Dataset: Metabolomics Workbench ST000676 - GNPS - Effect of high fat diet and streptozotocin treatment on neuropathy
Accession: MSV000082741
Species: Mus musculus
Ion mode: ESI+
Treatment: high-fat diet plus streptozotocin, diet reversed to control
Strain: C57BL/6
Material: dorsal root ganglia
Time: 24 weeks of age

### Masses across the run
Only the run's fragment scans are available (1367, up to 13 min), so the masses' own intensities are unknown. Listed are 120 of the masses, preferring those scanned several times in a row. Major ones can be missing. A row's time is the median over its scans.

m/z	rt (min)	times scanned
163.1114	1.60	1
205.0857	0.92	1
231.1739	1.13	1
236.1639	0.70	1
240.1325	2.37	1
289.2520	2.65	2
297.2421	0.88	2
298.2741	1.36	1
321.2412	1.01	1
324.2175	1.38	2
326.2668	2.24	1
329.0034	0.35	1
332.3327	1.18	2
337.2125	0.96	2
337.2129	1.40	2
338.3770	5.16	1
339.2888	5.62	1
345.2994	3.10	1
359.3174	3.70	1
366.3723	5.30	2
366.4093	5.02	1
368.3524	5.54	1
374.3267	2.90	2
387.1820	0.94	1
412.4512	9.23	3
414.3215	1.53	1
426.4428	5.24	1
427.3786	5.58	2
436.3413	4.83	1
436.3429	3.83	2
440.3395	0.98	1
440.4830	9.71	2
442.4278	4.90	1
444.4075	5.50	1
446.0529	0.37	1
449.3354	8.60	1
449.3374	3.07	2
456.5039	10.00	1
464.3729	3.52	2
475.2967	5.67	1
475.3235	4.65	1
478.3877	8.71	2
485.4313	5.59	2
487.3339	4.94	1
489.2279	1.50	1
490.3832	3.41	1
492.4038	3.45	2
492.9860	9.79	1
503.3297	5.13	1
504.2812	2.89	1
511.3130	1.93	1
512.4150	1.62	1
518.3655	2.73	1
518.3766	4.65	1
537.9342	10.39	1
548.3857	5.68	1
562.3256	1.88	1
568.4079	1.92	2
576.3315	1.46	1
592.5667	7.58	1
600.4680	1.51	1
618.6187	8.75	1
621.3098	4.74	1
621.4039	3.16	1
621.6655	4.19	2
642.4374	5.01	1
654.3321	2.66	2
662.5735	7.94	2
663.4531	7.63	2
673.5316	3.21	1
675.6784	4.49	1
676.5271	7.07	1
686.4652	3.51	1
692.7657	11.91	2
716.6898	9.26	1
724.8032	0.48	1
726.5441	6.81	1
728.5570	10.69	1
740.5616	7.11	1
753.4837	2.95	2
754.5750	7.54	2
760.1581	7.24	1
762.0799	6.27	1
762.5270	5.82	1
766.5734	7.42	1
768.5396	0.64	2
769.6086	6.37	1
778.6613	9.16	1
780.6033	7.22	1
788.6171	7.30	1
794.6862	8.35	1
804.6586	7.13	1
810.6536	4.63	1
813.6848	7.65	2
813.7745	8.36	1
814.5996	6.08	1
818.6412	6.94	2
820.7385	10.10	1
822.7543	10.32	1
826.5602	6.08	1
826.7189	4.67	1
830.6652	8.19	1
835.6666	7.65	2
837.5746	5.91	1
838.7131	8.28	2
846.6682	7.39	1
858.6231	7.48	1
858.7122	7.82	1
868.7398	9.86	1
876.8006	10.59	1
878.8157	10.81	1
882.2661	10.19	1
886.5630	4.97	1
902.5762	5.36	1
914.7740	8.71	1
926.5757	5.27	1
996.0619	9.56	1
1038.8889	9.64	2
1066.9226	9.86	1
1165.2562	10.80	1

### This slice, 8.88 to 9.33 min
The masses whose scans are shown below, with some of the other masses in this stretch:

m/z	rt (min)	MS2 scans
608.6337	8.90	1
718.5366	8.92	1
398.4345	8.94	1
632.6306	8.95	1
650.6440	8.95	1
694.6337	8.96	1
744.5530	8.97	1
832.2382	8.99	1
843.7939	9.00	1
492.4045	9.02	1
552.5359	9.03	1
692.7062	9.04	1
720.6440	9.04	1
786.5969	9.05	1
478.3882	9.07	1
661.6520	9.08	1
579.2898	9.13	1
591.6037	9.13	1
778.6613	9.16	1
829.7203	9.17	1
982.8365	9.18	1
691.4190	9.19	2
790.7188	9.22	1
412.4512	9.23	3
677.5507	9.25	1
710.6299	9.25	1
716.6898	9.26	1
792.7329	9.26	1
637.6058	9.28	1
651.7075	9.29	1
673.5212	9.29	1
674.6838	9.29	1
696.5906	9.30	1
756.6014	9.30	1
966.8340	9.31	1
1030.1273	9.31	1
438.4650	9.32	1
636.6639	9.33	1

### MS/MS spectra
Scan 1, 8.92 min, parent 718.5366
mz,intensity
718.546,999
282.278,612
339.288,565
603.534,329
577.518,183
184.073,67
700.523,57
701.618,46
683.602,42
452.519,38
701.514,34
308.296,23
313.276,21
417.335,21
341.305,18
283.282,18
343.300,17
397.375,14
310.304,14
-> Losses from the precursor: C2H8NO4P to 577.518. Ranked ion formulas (unconfirmed): C39H77NO8P+, score 0.71; C46H72NO5+, score 0.25. The first would be C39H76NO8P as [M+H]+. If C39H77NO8P+: peaks explained: 701.514 C39H74O8P+, 700.523 C39H75NO7P+, 577.518 C37H69O4+, 452.519 C31H66N+, 339.288 C21H39O3+, 282.278 C18H36NO+, 184.073 C5H15NO4P+. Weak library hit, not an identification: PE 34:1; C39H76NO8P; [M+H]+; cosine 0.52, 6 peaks.

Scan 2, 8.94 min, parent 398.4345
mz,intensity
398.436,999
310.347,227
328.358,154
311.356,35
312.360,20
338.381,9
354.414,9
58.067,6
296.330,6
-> Composition C26H56NO+; not identified further. This scan alone may not settle the call.
Fragment ions: m/z 310.347 C21H44N+ (loss of C5H12O); m/z 312.360 C21H46N+ (loss of C5H10O); m/z 328.358 C21H46NO+ (loss of C5H10); m/z 398.436 precursor

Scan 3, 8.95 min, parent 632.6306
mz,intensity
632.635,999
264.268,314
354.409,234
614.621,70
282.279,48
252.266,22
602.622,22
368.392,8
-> Composition C42H82NO2+; not identified further. Class: Sphingolipids.
Fragment ions: m/z 252.266 C17H34N+; m/z 264.268 C18H34N+; m/z 282.279 C18H36NO+; m/z 354.409 C24H52N+; m/z 602.622 C41H80NO+ (loss of CH2O); m/z 614.621 C42H80NO+ (loss of H2O); m/z 632.635 precursor

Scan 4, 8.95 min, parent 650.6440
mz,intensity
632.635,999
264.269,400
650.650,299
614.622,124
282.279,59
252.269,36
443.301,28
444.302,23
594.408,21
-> Level 3: Cer 18:1;O2/24:0 | C42H83NO3 | [M+H]+.
Fragment ions: m/z 264.269 C18H34N+; m/z 282.279 C18H36NO+; m/z 614.622 C42H80NO+ (loss of 2 H2O); m/z 632.635 C42H82NO2+ (loss of H2O); m/z 650.650 precursor

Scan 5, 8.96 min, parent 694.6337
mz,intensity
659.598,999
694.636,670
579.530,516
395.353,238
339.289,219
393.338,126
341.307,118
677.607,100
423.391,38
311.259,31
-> diacylglycerol; DG 40:2; C43H80O5; [M+NH4]+.
Fragment ions: m/z 339.289 C21H39O3+; m/z 393.338 C25H45O3+; m/z 395.353 C25H47O3+; m/z 579.530 C37H71O4+; m/z 659.598 C43H79O4+ (loss of H2O + NH3); m/z 677.607 C43H81O5+ (loss of NH3); m/z 694.636 precursor

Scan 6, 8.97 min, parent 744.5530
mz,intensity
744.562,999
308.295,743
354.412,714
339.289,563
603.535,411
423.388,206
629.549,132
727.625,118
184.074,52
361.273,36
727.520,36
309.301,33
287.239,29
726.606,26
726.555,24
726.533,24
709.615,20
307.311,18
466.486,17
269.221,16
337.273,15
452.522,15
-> Precursor ion composition C41H79NO8P+; no structure assigned.
Fragment ions: m/z 184.074 C5H15NO4P+; m/z 308.295 C20H38NO+; m/z 339.289 C21H39O3+; m/z 354.412 C24H52N+; m/z 361.273 C23H37O3+; m/z 603.535 C39H71O4+; m/z 727.520 C41H76O8P+ (loss of NH3)

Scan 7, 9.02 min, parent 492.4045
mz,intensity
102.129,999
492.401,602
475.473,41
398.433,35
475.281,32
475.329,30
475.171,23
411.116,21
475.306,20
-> Tentative composition C30H54NO4+. This scan alone may not settle the call.

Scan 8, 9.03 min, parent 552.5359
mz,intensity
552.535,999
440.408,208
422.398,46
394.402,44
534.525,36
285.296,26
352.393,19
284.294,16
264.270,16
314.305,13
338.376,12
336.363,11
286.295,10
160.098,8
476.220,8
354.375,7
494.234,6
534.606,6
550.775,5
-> Composition C35H70NO3+; not identified further.
Fragment ions: m/z 264.270 C18H34N+; m/z 284.294 C18H38NO+; m/z 314.305 C19H40NO2+; m/z 336.363 C23H46N+; m/z 338.376 C23H48N+; m/z 352.393 C24H50N+; m/z 394.402 C26H52NO+; m/z 422.398 C27H52NO2+; m/z 440.408 C27H54NO3+; m/z 534.525 C35H68NO2+ (loss of H2O); m/z 552.535 precursor

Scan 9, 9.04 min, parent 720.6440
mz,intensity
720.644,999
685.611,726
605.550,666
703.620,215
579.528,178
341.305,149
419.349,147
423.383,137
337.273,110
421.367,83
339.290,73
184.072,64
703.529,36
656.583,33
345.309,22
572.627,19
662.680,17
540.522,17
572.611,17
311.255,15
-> Tentative composition C45H86NO5+.
Fragment ions: m/z 337.273 C21H37O3+; m/z 339.290 C21H39O3+; m/z 341.305 C21H41O3+; m/z 419.349 C27H47O3+; m/z 421.367 C27H49O3+; m/z 423.383 C27H51O3+; m/z 605.550 C39H73O4+; m/z 685.611 C45H81O4+ (loss of H2O + NH3); m/z 703.620 C45H83O5+ (loss of NH3); m/z 720.644 precursor

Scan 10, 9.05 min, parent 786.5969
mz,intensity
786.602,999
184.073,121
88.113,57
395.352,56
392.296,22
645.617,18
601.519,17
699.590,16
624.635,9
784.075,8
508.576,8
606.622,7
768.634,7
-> Lipid: PC 36:2 (C44H84NO8P, [M+H]+).
Fragment ions: m/z 88.113 C5H14N+; m/z 184.073 C5H15NO4P+; m/z 392.296 C27H38NO+; m/z 395.352 C25H47O3+; m/z 508.576 C35H74N+; m/z 601.519 C39H69O4+; m/z 645.617 C43H81O3+; m/z 786.602 precursor

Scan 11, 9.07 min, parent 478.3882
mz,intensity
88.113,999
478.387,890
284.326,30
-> Tentative composition C29H52NO4+. Class: Steroids and steroid derivatives. This scan alone may not settle the call.
Fragment ions: m/z 88.113 C5H14N+; m/z 478.387 precursor

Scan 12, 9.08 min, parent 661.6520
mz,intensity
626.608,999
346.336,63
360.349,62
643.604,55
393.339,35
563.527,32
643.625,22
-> Reads as inorganic or metal-containing ion.

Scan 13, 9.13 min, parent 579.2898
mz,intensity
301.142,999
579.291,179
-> Composition C32H44NaO8+; not identified further. This scan alone may not settle the call.

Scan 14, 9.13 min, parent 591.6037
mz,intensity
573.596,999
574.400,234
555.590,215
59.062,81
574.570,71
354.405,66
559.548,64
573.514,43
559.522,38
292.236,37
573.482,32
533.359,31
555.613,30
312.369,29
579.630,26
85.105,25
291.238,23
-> Losses from the precursor: H2O to 573.596. Ranked ion formulas (unconfirmed): C40H79O2+, score 0.84. The first would be C40H78O2 as [M+H]+. If C40H79O2+: assigned product ions: 573.596 C40H77O+, 555.590 C40H75+.

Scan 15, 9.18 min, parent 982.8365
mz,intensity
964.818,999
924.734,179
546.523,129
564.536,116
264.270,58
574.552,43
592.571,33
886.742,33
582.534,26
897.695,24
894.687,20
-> Tentative composition C58H112NO10+. This scan alone may not settle the call.
Fragment ions: m/z 264.270 C18H34N+; m/z 546.523 C36H68NO2+; m/z 564.536 C36H70NO3+; m/z 574.552 C38H72NO2+; m/z 964.818 C58H110NO9+ (loss of H2O)
Ranked candidates for C58H111NO10 [M+H]+: CCCCCCCCCCCCCC=CC(O)C(COC1OC(CO)C(O)C(O)C1OC(=O)CCCCCCCCCCCCCCC)NC(=O)C(O)CCCCCCCCCCCCCCCC 13%; other 87%

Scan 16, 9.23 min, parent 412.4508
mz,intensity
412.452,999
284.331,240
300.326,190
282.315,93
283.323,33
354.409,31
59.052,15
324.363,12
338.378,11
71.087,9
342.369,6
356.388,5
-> C27H58NO+; most likely C27H58NO as [M]+. No structure assigned.
Fragment ions: m/z 282.315 C19H40N+; m/z 284.331 C19H42N+; m/z 300.326 C19H42NO+; m/z 324.363 C22H46N+ (loss of C5H12O); m/z 338.378 C23H48N+ (loss of C4H10O); m/z 354.409 C24H52N+ (loss of C3H6O); m/z 412.452 precursor

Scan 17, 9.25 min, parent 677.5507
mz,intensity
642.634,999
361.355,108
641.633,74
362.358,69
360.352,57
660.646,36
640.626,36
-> Reads as inorganic or metal-containing ion.

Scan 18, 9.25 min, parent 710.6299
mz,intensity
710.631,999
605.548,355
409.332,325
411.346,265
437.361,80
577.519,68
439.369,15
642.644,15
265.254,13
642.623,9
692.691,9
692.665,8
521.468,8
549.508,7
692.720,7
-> Level 3: TG 40:1 | C43H80O6 | [M+NH4]+. Sum composition; the individual chains are not resolved.
Fragment ions: m/z 409.332 C25H45O4+; m/z 411.346 C25H47O4+; m/z 437.361 C27H49O4+; m/z 577.519 C37H69O4+; m/z 605.548 C39H73O4+; m/z 710.631 precursor

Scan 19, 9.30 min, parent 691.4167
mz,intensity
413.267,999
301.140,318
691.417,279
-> Tentative composition C40H60NaO8+. This scan alone may not settle the call.
Fragment ions: m/z 301.140 C16H22NaO4+; m/z 691.417 precursor

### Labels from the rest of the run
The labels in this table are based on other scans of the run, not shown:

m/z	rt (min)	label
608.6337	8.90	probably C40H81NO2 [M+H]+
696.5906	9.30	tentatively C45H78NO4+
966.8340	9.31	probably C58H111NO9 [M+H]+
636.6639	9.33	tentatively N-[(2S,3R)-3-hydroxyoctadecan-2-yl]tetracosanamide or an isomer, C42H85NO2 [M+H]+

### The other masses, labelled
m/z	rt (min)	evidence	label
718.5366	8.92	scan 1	unlabelled
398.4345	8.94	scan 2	probably C26H56NO+
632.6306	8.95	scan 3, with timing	probably [M+H-H2O]+ of the molecule that gives 650.6440 (Cer 18:1;O2/24:0)
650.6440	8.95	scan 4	Cer 18:1;O2/24:0, C42H83NO3 [M+H]+
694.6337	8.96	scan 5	DG 40:2, C43H80O5 [M+NH4]+
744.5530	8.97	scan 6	C41H79NO8P+
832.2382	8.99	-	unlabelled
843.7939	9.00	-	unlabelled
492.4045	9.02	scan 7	tentatively C30H54NO4+
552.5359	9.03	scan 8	C35H70NO3+
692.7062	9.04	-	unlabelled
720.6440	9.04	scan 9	tentatively C45H86NO5+
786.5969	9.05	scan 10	PC 36:2, C44H84NO8P [M+H]+
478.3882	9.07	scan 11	tentatively C29H52NO4+
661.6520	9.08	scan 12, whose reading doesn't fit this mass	unlabelled
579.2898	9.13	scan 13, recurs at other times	probably C32H44NaO8+ (perhaps background, or a peak's tail)
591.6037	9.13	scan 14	unlabelled
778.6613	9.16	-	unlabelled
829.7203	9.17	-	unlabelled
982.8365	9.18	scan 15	tentatively C58H112NO10+
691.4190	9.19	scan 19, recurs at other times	tentatively C40H60NaO8+ (perhaps background, or a peak's tail)
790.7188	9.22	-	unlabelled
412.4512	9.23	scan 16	probably C27H58NO [M]+
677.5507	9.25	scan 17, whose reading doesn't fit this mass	unlabelled
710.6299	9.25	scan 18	TG 40:1, C43H80O6 [M+NH4]+
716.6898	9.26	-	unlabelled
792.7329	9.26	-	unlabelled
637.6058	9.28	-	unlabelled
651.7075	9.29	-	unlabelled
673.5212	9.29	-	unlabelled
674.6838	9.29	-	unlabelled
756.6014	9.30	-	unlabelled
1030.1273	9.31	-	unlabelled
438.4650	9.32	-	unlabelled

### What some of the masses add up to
- At 8.95 min, 2 masses probably come from one molecule, Cer 18:1;O2/24:0 (C42H83NO3): 650.6440 [M+H]+ and 632.6306 [M+H-H2O]+.